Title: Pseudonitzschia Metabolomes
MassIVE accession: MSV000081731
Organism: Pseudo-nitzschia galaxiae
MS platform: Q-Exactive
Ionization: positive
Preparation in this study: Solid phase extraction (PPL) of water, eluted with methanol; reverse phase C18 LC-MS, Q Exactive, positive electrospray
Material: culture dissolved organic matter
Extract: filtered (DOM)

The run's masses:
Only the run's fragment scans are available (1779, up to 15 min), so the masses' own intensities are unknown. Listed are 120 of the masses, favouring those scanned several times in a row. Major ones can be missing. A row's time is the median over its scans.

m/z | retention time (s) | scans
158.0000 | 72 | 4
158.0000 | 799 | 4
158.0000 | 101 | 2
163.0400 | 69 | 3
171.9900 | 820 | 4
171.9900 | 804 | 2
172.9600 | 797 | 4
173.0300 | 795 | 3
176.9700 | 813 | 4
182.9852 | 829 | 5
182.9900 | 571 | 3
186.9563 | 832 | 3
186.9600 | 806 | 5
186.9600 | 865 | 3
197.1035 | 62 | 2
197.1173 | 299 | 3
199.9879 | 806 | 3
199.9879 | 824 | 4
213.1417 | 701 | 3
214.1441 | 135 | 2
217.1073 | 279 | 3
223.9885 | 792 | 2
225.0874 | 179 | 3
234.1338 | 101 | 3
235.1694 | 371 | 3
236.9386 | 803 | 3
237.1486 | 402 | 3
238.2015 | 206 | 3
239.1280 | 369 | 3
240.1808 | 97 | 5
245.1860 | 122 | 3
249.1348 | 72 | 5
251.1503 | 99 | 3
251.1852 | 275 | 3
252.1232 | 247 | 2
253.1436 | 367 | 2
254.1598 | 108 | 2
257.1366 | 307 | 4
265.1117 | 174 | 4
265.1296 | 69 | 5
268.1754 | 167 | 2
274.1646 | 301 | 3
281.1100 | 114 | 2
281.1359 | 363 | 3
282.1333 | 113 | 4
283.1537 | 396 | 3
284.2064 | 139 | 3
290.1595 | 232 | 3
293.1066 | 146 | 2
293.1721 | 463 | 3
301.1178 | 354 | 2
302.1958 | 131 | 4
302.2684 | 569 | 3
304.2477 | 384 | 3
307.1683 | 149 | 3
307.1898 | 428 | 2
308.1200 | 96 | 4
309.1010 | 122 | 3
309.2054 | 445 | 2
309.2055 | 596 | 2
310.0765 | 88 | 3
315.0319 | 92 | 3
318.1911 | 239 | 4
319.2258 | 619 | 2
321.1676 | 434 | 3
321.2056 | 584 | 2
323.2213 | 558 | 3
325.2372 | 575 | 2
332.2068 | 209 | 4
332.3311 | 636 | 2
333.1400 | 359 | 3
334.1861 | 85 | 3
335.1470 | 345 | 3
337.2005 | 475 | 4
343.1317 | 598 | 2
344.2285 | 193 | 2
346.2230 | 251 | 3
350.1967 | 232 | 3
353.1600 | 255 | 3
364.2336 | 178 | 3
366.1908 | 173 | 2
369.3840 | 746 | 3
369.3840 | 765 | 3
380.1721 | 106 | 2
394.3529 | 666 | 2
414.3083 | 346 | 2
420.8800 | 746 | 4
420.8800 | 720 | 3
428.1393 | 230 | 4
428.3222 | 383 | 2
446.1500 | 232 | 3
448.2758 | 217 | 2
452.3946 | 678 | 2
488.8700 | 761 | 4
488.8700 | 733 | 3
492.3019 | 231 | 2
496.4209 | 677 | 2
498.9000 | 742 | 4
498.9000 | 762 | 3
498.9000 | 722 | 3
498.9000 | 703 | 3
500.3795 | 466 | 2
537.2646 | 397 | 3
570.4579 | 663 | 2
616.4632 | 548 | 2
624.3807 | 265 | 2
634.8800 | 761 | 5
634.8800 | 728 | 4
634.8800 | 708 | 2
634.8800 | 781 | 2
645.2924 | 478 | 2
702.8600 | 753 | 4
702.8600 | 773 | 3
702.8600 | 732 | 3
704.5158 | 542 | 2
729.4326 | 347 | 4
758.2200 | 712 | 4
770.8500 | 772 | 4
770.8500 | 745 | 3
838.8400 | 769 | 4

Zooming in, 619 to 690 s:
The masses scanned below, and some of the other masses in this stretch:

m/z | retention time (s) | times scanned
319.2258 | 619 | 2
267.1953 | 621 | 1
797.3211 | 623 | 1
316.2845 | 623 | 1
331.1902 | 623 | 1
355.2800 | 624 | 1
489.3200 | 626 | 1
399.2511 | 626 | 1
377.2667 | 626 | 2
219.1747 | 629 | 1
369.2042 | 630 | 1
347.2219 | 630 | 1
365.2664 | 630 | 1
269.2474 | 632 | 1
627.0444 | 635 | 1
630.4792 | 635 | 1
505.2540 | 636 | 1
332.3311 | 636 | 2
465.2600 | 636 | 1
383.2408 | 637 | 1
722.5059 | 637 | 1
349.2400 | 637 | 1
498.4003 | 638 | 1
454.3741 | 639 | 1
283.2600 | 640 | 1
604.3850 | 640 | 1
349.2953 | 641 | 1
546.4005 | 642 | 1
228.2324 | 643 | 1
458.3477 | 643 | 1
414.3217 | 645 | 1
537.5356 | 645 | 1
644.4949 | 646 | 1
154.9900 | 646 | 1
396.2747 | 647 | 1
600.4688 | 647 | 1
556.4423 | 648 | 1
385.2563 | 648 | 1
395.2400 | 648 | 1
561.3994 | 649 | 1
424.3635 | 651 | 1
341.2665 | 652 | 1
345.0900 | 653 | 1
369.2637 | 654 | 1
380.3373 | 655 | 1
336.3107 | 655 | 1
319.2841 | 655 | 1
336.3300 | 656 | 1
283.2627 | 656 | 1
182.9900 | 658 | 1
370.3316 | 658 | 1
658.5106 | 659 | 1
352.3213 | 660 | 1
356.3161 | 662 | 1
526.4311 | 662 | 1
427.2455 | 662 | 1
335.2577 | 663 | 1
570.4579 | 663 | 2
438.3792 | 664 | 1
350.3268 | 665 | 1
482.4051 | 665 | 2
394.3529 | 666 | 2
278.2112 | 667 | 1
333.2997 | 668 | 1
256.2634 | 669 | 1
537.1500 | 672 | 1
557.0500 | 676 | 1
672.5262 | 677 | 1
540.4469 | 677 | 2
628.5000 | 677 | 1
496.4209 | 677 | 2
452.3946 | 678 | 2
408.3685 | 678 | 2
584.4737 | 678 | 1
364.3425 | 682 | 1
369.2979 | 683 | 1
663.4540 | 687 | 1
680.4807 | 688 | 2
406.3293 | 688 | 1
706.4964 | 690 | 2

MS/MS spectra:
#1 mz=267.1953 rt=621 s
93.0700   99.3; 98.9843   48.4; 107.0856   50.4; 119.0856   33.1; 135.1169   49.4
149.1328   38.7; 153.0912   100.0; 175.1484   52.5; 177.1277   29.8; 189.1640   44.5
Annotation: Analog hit: Sclareolide | CC1(C)CCCC2(C)C1CCC1(C)OC(=O)CC12 | [M+H-H2O]+ | delta +34.0055 | +H2O2. Ion formula C16H27O3+. The link is tentative.
Peaks: 189.1640 C14H21+ (C2H6O3 lost) | 177.1277 C12H17O+ (C4H10O2 lost) | 175.1484 C13H19+ (C3H8O3 lost) | 153.0912 C9H13O2+ | 149.1328 C11H17+ | 135.1169 C10H15+ | 119.0856 C9H11+ | 107.0856 C8H11+ | 93.0700 C7H9+

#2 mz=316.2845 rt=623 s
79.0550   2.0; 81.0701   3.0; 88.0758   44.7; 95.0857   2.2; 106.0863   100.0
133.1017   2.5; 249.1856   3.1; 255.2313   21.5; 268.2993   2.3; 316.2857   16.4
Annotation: Tentatively N,N-bis(2-hydroxyethyl)tetradecanamide, CCCCCCCCCCCCCC(=O)N(CCO)CCO or a related isomer (C18H37NO3, [M+H]+). Estimated probability 0.64. Likely class: Fatty Acyls.
Peaks: 316.2857 C18H38NO3+ precursor | 255.2313 C16H31O2+ (C2H7NO lost) | 106.0863 C4H12NO2+ | 88.0758 C4H10NO+

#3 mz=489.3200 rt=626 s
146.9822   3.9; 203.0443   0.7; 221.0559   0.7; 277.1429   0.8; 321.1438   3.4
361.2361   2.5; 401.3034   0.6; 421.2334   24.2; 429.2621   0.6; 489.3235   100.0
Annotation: Best ion formula, uncertain: C29H45O6+. This scan alone may not settle the call.

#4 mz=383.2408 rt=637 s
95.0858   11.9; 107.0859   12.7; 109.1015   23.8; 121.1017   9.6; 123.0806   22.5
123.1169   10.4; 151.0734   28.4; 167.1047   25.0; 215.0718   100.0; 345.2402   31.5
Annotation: Best ion formula, uncertain: C17H31N6O4+. This spectrum alone may not be enough to confirm it. Estimated probability 0.56.
Peaks: 167.1047 C6H11N6+ | 123.1169 C9H15+ | 123.0806 C8H11O+ | 121.1017 C9H13+ | 109.1015 C8H13+ | 107.0859 C8H11+ | 95.0858 C7H11+

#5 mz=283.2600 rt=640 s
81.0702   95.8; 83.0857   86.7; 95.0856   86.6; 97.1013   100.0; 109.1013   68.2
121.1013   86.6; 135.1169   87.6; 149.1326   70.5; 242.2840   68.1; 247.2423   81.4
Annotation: By mass alone: 83.0857 C6H11+, 81.0702 C6H9+. No formula scored well. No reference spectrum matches.

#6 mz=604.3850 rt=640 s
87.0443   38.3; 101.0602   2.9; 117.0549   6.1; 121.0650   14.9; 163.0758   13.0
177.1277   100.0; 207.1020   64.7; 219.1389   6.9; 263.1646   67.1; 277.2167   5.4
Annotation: [M+NH4]+ of C34H50O8, probably Cc1cc(CCC(=O)OCCOCCOCCOC(=O)CCc2cc(C)c(O)c(C(C)(C)C)c2)cc(C(C)(C)C)c1O. Estimated probability 0.84. Likely class: Benzene and substituted derivatives.
Chance of each structure for C34H50O8 [M+NH4]+: Cc1cc(CCC(=O)OCCOCCOCCOC(=O)CCc2cc(C)c(O)c(C(C)(C)C)c2)cc(C(C)(C)C)c1O 0.84 | none of these 0.16
Peaks: 277.2167 C18H29O2+ | 263.1646 C16H23O3+ from *CCOC(=O)CCc1cc(C)c(O)c(C(C)(C)C)c1 | 219.1389 C14H19O2+ from *C(=O)CCc1cc(C)c(O)c(C(C)(C)C)c1 | 207.1020 C12H15O3+ | 177.1277 C12H17O+ from *Cc1cc(C)c(O)c(C(C)(C)C)c1 | 163.0758 C10H11O2+ | 121.0650 C8H9O+ | 117.0549 C5H9O3+ | 87.0443 C4H7O2+

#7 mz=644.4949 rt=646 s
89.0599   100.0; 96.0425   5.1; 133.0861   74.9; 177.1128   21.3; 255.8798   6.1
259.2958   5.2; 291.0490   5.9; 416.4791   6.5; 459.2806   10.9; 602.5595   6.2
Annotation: Likely formula C32H66O11 ([M+NH4]+, ion C32H70NO11+). Estimated probability 0.88. Likely class: Organooxygen compounds.
Chance of each structure for C32H66O11 [M+NH4]+: CCCCCCCCCCCCOCCOCCOCCOCCOCCOCCOCCOCCOCCOCCO 0.37 | CC(C)CC(C)CC(CC(C)C)OCCOCCOCCOCCOCCOCCOCCOCCOCCOCCO 0.06 | CCCCCCCCCCC(C)OCCOCCOCCOCCOCCOCCOCCOCCOCCOCCO (in silico) 0.04 | none of these 0.53
Peaks: 459.2806 C20H43O11+ | 177.1128 C8H17O4+ | 133.0861 C6H13O3+ | 89.0599 C4H9O2+

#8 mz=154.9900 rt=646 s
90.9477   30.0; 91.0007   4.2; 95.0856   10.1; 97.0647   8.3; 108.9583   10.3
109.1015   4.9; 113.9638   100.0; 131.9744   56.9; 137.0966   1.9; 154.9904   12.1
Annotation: Reads as iron adduct ion (FeC4H7N2O+). Estimated probability 0.92.

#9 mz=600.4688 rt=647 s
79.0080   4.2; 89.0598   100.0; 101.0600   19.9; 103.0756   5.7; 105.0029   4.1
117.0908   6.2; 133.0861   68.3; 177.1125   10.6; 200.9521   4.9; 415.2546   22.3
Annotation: Likely Polidocanol, CCCCCCCCCCCCOCCOCCOCCOCCOCCOCCOCCOCCOCCO or a close isomer (C30H62O10, [M+NH4]+). Estimated probability 0.83. Likely class: Organooxygen compounds.
Peaks: 415.2546 C18H39O10+ | 177.1125 C8H17O4+ | 133.0861 C6H13O3+ | 117.0908 C6H13O2+ | 103.0756 C5H11O2+ | 101.0600 C5H9O2+ | 89.0598 C4H9O2+

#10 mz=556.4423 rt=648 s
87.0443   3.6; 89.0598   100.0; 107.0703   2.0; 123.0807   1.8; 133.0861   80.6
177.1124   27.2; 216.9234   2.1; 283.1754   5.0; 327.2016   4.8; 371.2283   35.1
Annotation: Likely Octaethylene glycol monododecyl ether, CCCCCCCCCCCCOCCOCCOCCOCCOCCOCCOCCOCCO or a close isomer (C28H58O9, [M+NH4]+). Estimated probability 0.75. Likely class: Organooxygen compounds.
Peaks: 371.2283 C16H35O9+ | 327.2016 C14H31O8+ | 283.1754 C12H27O7+ | 177.1124 C8H17O4+ | 133.0861 C6H13O3+ | 89.0598 C4H9O2+

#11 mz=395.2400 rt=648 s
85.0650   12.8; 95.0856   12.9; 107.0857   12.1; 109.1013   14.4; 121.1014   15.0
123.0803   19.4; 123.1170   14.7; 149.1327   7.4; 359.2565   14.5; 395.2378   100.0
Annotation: By mass alone: 149.1327 C11H17+, 123.1170 C9H15+, 121.1014 C9H13+, 109.1013 C8H13+, 107.0857 C8H11+, 95.0856 C7H11+, 85.0650 C5H9O+. No formula scored well. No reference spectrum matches.

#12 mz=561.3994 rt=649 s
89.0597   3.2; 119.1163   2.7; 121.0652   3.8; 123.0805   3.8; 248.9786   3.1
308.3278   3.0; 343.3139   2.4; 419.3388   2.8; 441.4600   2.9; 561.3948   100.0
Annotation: Comes out with scan 10, and the two masses fit one molecule, C28H58O9, as [M+NH4]+ there and [M+Na]+ here. So this ion is probably C28H58NaO9+.

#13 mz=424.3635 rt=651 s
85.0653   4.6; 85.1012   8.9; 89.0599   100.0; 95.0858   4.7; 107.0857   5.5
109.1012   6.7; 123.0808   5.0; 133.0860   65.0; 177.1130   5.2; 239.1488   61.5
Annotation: Likely Laureth-5, CCCCCCCCCCCCOCCOCCOCCOCCOCCO or a close isomer (C22H46O6, [M+NH4]+). Estimated probability 0.78. Likely class: Organooxygen compounds.
Peaks: 239.1488 C10H23O6+ | 123.0808 C8H11O+ | 109.1012 C8H13+ | 107.0857 C8H11+ | 95.0858 C7H11+ | 85.1012 C6H13+ | 85.0653 C5H9O+

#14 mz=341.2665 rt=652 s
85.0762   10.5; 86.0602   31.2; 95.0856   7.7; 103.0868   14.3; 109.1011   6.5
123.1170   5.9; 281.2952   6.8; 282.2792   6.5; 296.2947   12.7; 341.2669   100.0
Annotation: Ion formula C18H38NaO4+; adduct and structure open. Another ion of the same compound would help confirm this.

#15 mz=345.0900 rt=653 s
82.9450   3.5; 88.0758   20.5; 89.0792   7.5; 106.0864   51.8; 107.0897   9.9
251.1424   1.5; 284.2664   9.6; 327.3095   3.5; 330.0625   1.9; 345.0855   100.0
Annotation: By mass alone: 106.0864 C4H12NO2+, 88.0758 C4H10NO+. Formula candidates: C17H17N2O4S+ 0.40. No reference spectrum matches.

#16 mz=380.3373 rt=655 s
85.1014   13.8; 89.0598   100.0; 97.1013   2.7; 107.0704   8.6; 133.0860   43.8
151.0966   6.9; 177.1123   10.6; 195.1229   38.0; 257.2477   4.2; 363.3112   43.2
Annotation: Likely 3,6,9,12-Tetraoxatetracosan-1-ol, CCCCCCCCCCCCOCCOCCOCCOCCO or a close isomer (C20H42O5, [M+NH4]+). Estimated probability 0.83. Likely class: Organooxygen compounds.
Peaks: 363.3112 C20H43O5+ (NH3 lost) | 195.1229 C8H19O5+ | 151.0966 C6H15O4+ | 107.0704 C4H11O3+ | 85.1014 C6H13+

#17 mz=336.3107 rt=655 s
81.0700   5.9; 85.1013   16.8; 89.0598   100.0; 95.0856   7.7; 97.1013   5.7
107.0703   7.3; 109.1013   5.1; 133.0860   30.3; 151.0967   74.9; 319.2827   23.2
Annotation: Likely Triethylene Glycol Monododecyl Ether, CCCCCCCCCCCCOCCOCCOCCO or a close isomer (C18H38O4, [M+NH4]+). Estimated probability 0.71. Likely class: Organooxygen compounds.
Peaks: 151.0967 C6H15O4+ | 109.1013 C8H13+ | 107.0703 C4H11O3+ | 97.1013 C7H13+ | 95.0856 C7H11+ | 85.1013 C6H13+ | 81.0700 C6H9+

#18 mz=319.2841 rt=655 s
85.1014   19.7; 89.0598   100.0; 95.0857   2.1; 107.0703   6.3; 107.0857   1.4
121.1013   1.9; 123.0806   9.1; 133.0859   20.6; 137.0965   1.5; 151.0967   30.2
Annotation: Comes out with scan 17, and the two masses fit one molecule, C18H38O4, as [M+NH4]+ there and [M+H]+ here. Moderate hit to Triethylene Glycol Monododecyl Ether, CCCCCCCCCCCCOCCOCCOCCO; C18H38O4 as [M+H]+. The formula is firmer than the structure. Chain, branch and double-bond positions are not determined.
Peaks: 151.0967 C6H15O4+ | 107.0703 C4H11O3+ | 85.1014 C6H13+

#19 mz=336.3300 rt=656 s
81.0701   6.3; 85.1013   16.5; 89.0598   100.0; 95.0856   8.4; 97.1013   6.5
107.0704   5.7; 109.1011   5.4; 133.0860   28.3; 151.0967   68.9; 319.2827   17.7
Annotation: By mass alone: 109.1011 C8H13+, 107.0704 C4H11O3+, 97.1013 C7H13+, 95.0856 C7H11+, 89.0598 C4H9O2+, 85.1013 C6H13+, 81.0701 C6H9+. Often a marker: 89.0598 (polyethylene glycol unit); isomers are possible. No formula scored well. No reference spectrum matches.

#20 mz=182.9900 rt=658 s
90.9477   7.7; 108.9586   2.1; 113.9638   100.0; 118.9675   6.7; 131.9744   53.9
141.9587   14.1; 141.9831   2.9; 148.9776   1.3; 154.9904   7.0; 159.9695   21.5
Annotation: Reads as inorganic or metal-containing ion. Estimated probability 0.80.

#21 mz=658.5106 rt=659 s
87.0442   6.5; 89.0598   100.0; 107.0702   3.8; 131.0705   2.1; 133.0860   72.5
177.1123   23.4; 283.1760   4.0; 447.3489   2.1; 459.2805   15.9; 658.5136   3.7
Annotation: Likely formula C33H68O11 ([M+NH4]+, ion C33H72NO11+). Estimated probability 0.78. Likely class: Organooxygen compounds.
Chance of each structure for C33H68O11 [M+NH4]+: C13-Alcohol-10-ethoxylate, CCCCCCCCCCCCCOCCOCCOCCOCCOCCOCCOCCOCCOCCOCCO 0.23 | CCCCCCCCCCCC(C)OCCOCCOCCOCCOCCOCCOCCOCCOCCOCCO 0.20 | CC(C)CCCCCCCCCCOCCOCCOCCOCCOCCOCCOCCOCCOCCOCCO 0.05 | none of these 0.52
Peaks: 658.5136 C33H72NO11+ precursor | 459.2805 C20H43O11+ | 177.1123 C8H17O4+ | 133.0860 C6H13O3+ | 89.0598 C4H9O2+ | 87.0442 C4H7O2+

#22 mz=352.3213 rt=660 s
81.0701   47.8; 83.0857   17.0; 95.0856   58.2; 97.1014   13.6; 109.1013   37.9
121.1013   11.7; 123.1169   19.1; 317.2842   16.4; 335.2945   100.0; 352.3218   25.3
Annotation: A weak lead: FA 22:3, C22H38O2, [M+NH4]+. Estimated probability 0.55.
Peaks: 352.3218 C22H42NO2+ precursor | 335.2945 C22H39O2+ (NH3 lost) | 317.2842 C22H37O+ (H2O + NH3 lost) | 123.1169 C9H15+ | 121.1013 C9H13+ | 109.1013 C8H13+ | 97.1014 C7H13+ | 95.0856 C7H11+ | 83.0857 C6H11+ | 81.0701 C6H9+

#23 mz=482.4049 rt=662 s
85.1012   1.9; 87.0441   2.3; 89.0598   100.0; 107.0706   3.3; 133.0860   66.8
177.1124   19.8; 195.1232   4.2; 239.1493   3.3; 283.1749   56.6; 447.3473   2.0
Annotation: Likely formula C25H52O7 ([M+NH4]+, ion C25H56NO7+). Estimated probability 0.89. Likely class: Organooxygen compounds.
Chance of each structure for C25H52O7 [M+NH4]+: CCCCCCCCCCCCCOCCOCCOCCOCCOCCOCCO 0.27 | CCCCCCCCCCCC(C)OCCOCCOCCOCCOCCOCCO (in silico) 0.08 | none of these 0.65
Peaks: 283.1749 C12H27O7+ | 195.1232 C8H19O5+

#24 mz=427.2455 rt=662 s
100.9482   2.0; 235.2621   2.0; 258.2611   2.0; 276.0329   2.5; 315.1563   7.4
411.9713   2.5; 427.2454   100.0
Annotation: Likely formula C24H36O5 ([M+Na]+, ion C24H36NaO5+).

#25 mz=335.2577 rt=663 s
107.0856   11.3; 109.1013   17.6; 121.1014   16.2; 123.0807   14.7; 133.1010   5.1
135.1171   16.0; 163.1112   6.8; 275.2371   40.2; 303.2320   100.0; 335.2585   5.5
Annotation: Likely formula C21H34O3 ([M+H]+, ion C21H35O3+). Estimated probability 0.87.
Peaks: 335.2585 C21H35O3+ precursor | 303.2320 C20H31O2+ (CH4O lost) | 275.2371 C19H31O+ (C2H4O2 lost) | 163.1112 C11H15O+ | 135.1171 C10H15+ | 133.1010 C10H13+ | 123.0807 C8H11O+ | 121.1014 C9H13+ | 109.1013 C8H13+ | 107.0856 C8H11+

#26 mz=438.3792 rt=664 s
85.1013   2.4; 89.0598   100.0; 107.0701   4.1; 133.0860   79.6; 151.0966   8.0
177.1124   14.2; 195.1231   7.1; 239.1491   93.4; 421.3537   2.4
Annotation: Likely formula C23H48O6 ([M+NH4]+, ion C23H52NO6+). Estimated probability 0.89. Likely class: Organooxygen compounds.
Chance of each structure for C23H48O6 [M+NH4]+: 2-[2-[2-[2-(2-tridecoxyethoxy)ethoxy]ethoxy]ethoxy]ethanol, CCCCCCCCCCCCCOCCOCCOCCOCCOCCO 0.20 | CCCCCCCCCCCC(C)OCCOCCOCCOCCOCCO (in silico) 0.11 | none of these 0.69
Peaks: 239.1491 C10H23O6+ | 195.1231 C8H19O5+ | 151.0966 C6H15O4+ | 107.0701 C4H11O3+

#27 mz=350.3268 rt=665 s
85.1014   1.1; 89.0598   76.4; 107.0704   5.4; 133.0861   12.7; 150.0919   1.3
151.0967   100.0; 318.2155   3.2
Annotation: Tentatively 2-[2-(2-tridecoxyethoxy)ethoxy]ethanol, CCCCCCCCCCCCCOCCOCCOCCO or a related isomer (C19H40O4, [M+NH4]+). Estimated probability 0.50. Likely class: Organooxygen compounds.
Peaks: 151.0967 C6H15O4+ | 107.0704 C4H11O3+

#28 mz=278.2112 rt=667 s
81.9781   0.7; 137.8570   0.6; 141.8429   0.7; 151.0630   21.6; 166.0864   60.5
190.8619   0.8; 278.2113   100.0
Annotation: [M+H]+ of C17H27NO2; best candidate, uncertain: 2-Ethylhexyl 4-(dimethylamino)benzoate, CCCCC(CC)COC(=O)c1ccc(N(C)C)cc1. Estimated probability 0.65. Likely class: Benzene and substituted derivatives.
Chance of each structure for C17H27NO2 [M+H]+: 2-Ethylhexyl 4-(dimethylamino)benzoate, CCCCC(CC)COC(=O)c1ccc(N(C)C)cc1 0.65 | Terbucarb, CNC(=O)Oc1c(C(C)(C)C)cc(C)cc1C(C)(C)C 0.19 | octyl 4-(dimethylamino)benzoate, CCCCCCCCOC(=O)c1ccc(N(C)C)cc1 0.04 | none of these 0.12
Peaks: 278.2113 C17H28NO2+ precursor | 166.0864 C9H12NO2+ | 151.0630 C8H9NO2+•

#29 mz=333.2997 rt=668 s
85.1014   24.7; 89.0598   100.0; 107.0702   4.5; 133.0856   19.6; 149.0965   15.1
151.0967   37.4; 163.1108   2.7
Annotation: Appears at about the same time as scan 27, and together they fit one molecule, C19H40O4, as [M+NH4]+ there and [M+H]+ here. Tentatively 2-[2-(2-tridecoxyethoxy)ethoxy]ethanol, CCCCCCCCCCCCCOCCOCCOCCO or a related isomer (C19H40O4, [M+H]+). Estimated probability 0.61. Likely class: Organooxygen compounds.
Peaks: 151.0967 C6H15O4+ | 107.0702 C4H11O3+ | 85.1014 C6H13+

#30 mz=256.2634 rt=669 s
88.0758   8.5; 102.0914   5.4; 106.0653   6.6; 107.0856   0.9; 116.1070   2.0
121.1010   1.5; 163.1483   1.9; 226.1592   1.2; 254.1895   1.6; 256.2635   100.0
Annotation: Likely formula C16H33NO ([M+H]+, ion C16H34NO+). Estimated probability 0.89.
Chance of each structure for C16H33NO [M+H]+: Palmitamide, CCCCCCCCCCCCCCCC(N)=O 0.21 | none of these 0.79
Peaks: 256.2635 C16H34NO+ precursor | 121.1010 C9H13+ | 116.1070 C6H14NO+ | 107.0856 C8H11+ | 102.0914 C5H12NO+ | 88.0758 C4H10NO+

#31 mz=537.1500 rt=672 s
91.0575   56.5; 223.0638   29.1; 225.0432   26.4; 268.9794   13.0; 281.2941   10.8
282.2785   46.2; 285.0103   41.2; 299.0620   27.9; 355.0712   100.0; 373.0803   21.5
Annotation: Reads as siloxane background ion. Estimated probability 0.95.

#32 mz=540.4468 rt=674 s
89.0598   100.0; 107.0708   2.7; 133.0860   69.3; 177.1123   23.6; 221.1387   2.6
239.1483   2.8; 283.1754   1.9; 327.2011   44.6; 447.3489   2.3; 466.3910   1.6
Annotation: Tentatively CCCCCCCCCCCCCCOCCOCCOCCOCCOCCOCCOCCO or a related isomer (C28H58O8, [M+NH4]+). Estimated probability 0.61. Likely class: Organooxygen compounds.
Peaks: 327.2011 C14H31O8+

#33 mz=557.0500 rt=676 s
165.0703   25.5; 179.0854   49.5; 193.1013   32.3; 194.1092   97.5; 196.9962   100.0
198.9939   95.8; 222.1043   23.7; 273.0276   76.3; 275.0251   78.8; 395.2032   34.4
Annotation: No formula scored well. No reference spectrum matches.

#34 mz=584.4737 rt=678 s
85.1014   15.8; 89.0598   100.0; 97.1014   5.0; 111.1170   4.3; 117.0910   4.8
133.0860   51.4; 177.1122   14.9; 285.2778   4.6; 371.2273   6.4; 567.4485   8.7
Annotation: Tentatively CCCCCCCCCCCCCCOCCOCCOCCOCCOCCOCCOCCOCCO or a related isomer (C30H62O9, [M+NH4]+). Estimated probability 0.65. Likely class: Organooxygen compounds.
Peaks: 567.4485 C30H63O9+ (NH3 lost) | 371.2273 C16H35O9+ | 285.2778 C18H37O2+ | 177.1122 C8H17O4+ | 133.0860 C6H13O3+ | 117.0910 C6H13O2+ | 111.1170 C8H15+ | 97.1014 C7H13+ | 89.0598 C4H9O2+ | 85.1014 C6H13+

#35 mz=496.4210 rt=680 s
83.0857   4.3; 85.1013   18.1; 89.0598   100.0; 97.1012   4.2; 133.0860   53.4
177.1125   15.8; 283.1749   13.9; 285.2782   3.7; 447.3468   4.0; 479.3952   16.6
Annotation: Tentatively 3,6,9,12,15,18-Hexaoxadotriacontan-1-ol, CCCCCCCCCCCCCCOCCOCCOCCOCCOCCOCCO or a related isomer (C26H54O7, [M+NH4]+). Estimated probability 0.59. Likely class: Organooxygen compounds.
Peaks: 479.3952 C26H55O7+ (NH3 lost) | 283.1749 C12H27O7+ | 97.1012 C7H13+ | 85.1013 C6H13+ | 83.0857 C6H11+

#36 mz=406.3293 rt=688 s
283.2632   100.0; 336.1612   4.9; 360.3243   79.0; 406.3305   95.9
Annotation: Best ion formula, uncertain: C23H45NNaO3+. Estimated probability 0.71.
Chance of each structure for C23H45NO3 [M+Na]+: 11-(dodecanoylamino)undecanoic acid, CCCCCCCCCCCC(=O)NCCCCCCCCCCC(=O)O 0.10 | Serinolamide A, CCCCCCCCCCCCCC=CCCC(=O)N(C)C(CO)COC 0.04 | none of these 0.86
Peaks: 406.3305 C23H45NNaO3+ precursor | 360.3243 C22H43NNaO+ (CH2O2 lost) | 283.2632 C18H35O2+

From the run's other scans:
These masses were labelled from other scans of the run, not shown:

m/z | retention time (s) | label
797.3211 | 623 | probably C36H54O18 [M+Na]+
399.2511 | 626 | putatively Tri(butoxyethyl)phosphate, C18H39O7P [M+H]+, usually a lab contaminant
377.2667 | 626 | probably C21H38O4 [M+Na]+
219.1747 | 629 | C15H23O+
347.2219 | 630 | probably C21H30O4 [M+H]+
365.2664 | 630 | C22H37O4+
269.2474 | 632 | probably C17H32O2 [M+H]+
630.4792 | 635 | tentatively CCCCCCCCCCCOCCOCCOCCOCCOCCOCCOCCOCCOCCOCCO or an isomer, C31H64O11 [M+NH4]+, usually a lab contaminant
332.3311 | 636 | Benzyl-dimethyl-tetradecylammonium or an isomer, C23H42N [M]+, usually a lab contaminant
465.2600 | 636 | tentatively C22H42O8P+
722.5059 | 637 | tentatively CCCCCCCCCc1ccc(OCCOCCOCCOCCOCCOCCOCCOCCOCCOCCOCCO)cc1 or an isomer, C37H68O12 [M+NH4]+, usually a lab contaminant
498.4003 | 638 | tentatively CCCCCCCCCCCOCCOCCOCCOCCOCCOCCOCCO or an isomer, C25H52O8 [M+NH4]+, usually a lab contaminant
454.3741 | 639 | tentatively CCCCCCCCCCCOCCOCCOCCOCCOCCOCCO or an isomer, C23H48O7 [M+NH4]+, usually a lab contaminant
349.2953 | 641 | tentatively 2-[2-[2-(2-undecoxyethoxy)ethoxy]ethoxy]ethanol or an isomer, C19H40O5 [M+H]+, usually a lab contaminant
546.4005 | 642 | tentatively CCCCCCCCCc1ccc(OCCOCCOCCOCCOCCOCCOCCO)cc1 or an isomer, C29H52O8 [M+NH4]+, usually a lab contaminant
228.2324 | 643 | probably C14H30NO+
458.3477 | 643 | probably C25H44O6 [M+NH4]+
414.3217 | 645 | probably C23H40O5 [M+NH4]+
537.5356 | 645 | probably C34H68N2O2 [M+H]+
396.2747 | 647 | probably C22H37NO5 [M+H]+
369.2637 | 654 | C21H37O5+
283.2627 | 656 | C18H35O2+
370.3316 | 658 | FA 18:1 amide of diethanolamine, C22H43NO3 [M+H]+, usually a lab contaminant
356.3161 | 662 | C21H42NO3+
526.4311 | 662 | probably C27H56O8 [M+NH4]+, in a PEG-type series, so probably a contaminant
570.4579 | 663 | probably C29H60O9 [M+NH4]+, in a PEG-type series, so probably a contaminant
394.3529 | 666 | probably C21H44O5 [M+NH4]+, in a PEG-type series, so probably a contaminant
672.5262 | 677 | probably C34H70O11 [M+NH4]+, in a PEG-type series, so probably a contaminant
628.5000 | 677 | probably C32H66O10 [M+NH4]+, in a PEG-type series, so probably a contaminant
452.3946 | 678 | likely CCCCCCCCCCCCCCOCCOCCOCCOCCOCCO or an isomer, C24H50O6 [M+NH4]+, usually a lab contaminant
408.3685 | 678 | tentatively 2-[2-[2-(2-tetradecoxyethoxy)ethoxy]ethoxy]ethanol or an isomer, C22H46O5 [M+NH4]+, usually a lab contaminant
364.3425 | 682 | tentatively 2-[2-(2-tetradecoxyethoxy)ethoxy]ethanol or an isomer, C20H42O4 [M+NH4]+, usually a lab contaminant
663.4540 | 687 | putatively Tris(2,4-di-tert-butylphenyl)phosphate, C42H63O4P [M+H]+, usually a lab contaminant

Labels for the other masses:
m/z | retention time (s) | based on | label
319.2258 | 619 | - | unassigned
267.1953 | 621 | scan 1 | C16H27O3+
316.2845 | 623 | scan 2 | tentatively N,N-bis(2-hydroxyethyl)tetradecanamide or an isomer, C18H37NO3 [M+H]+, usually a lab contaminant
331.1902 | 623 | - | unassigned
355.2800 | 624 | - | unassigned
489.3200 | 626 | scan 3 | tentatively C29H45O6+
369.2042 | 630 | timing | probably [M+Na]+ of the molecule that gives 347.2219 (C21H30O4)
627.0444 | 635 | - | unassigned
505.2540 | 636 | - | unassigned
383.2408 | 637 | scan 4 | tentatively C17H31N6O4+
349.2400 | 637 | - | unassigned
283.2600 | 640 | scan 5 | unassigned
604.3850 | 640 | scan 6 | likely Cc1cc(CCC(=O)OCCOCCOCCOC(=O)CCc2cc(C)c(O)c(C(C)(C)C)c2)cc(C(C)(C)C)c1O, C34H50O8 [M+NH4]+, usually a lab contaminant
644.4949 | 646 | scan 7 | probably C32H66O11 [M+NH4]+
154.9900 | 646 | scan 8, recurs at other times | probably an iron adduct ion (perhaps background, or a peak's tail)
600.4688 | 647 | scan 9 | likely Polidocanol or an isomer, C30H62O10 [M+NH4]+, usually a lab contaminant
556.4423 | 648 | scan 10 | likely Octaethylene glycol monododecyl ether or an isomer, C28H58O9 [M+NH4]+, usually a lab contaminant
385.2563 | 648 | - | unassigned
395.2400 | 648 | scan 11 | unassigned
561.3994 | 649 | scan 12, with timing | probably [M+Na]+ of the molecule that gives 556.4423 (likely Octaethylene glycol monododecyl ether or an isomer), usually a lab contaminant
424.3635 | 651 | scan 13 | likely Laureth-5 or an isomer, C22H46O6 [M+NH4]+, usually a lab contaminant
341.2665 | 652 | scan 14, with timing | probably [M+Na]+ of the molecule that gives 336.3107 (likely Triethylene Glycol Monododecyl Ether or an isomer), usually a lab contaminant
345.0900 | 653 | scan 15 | unassigned
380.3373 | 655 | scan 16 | likely 3,6,9,12-Tetraoxatetracosan-1-ol or an isomer, C20H42O5 [M+NH4]+, usually a lab contaminant
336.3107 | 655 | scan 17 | likely Triethylene Glycol Monododecyl Ether or an isomer, C18H38O4 [M+NH4]+, usually a lab contaminant
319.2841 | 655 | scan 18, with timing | probably [M+H]+ of the molecule that gives 336.3107 (likely Triethylene Glycol Monododecyl Ether or an isomer), usually a lab contaminant
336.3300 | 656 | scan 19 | unassigned
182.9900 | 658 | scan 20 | probably an inorganic or metal-containing ion
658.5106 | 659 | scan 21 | probably C33H68O11 [M+NH4]+
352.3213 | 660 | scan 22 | tentatively FA 22:3, C22H38O2 [M+NH4]+
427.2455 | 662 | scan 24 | probably C24H36O5 [M+Na]+
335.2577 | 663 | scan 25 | probably C21H34O3 [M+H]+
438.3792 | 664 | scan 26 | probably C23H48O6 [M+NH4]+, in a PEG-type series, so probably a contaminant
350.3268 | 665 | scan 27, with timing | probably [M+NH4]+ of the molecule that gives 333.2997 (tentatively 2-[2-(2-tridecoxyethoxy)ethoxy]ethanol or an isomer), usually a lab contaminant
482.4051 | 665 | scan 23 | probably C25H52O7 [M+NH4]+, in a PEG-type series, so probably a contaminant
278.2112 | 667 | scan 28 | tentatively 2-Ethylhexyl 4-(dimethylamino)benzoate, C17H27NO2 [M+H]+
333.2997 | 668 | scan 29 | tentatively 2-[2-(2-tridecoxyethoxy)ethoxy]ethanol or an isomer, C19H40O4 [M+H]+, usually a lab contaminant
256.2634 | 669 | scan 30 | probably C16H33NO [M+H]+
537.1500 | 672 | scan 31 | probably a siloxane background ion
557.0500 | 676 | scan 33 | unassigned
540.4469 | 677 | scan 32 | tentatively CCCCCCCCCCCCCCOCCOCCOCCOCCOCCOCCOCCO or an isomer, C28H58O8 [M+NH4]+, usually a lab contaminant
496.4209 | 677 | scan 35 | tentatively 3,6,9,12,15,18-Hexaoxadotriacontan-1-ol or an isomer, C26H54O7 [M+NH4]+, usually a lab contaminant
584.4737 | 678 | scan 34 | tentatively CCCCCCCCCCCCCCOCCOCCOCCOCCOCCOCCOCCOCCO or an isomer, C30H62O9 [M+NH4]+, usually a lab contaminant
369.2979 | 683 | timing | probably [M+Na]+ of the molecule that gives 364.3425 (tentatively 2-[2-(2-tetradecoxyethoxy)ethoxy]ethanol or an isomer), usually a lab contaminant
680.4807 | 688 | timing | probably [M+NH4]+ of the molecule that gives 663.4540 (putatively Tris(2,4-di-tert-butylphenyl)phosphate), usually a lab contaminant
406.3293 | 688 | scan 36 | tentatively C23H45NNaO3+
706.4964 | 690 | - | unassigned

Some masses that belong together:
- At 630 s, 2 masses probably come from one molecule, C21H30O4: 347.2219 [M+H]+ and 369.2042 [M+Na]+.
- At 648 s, 2 masses probably come from one molecule, likely Octaethylene glycol monododecyl ether or an isomer (C28H58O9), usually a lab contaminant: 556.4423 [M+NH4]+ and 561.3994 [M+Na]+.
- At 655 s, 3 masses probably come from one molecule, likely Triethylene Glycol Monododecyl Ether or an isomer (C18H38O4), usually a lab contaminant: 336.3107 [M+NH4]+, 319.2841 [M+H]+ and 341.2665 [M+Na]+.
- At 668 s, 2 masses probably come from one molecule, tentatively 2-[2-(2-tridecoxyethoxy)ethoxy]ethanol or an isomer (C19H40O4), usually a lab contaminant: 333.2997 [M+H]+ and 350.3268 [M+NH4]+.
- At 682 s, 2 masses probably come from one molecule, tentatively 2-[2-(2-tetradecoxyethoxy)ethoxy]ethanol or an isomer (C20H42O4), usually a lab contaminant: 364.3425 [M+NH4]+ and 369.2979 [M+Na]+.
- At 687 s, 2 masses probably come from one molecule, putatively Tris(2,4-di-tert-butylphenyl)phosphate (C42H63O4P), usually a lab contaminant: 663.4540 [M+H]+ and 680.4807 [M+NH4]+.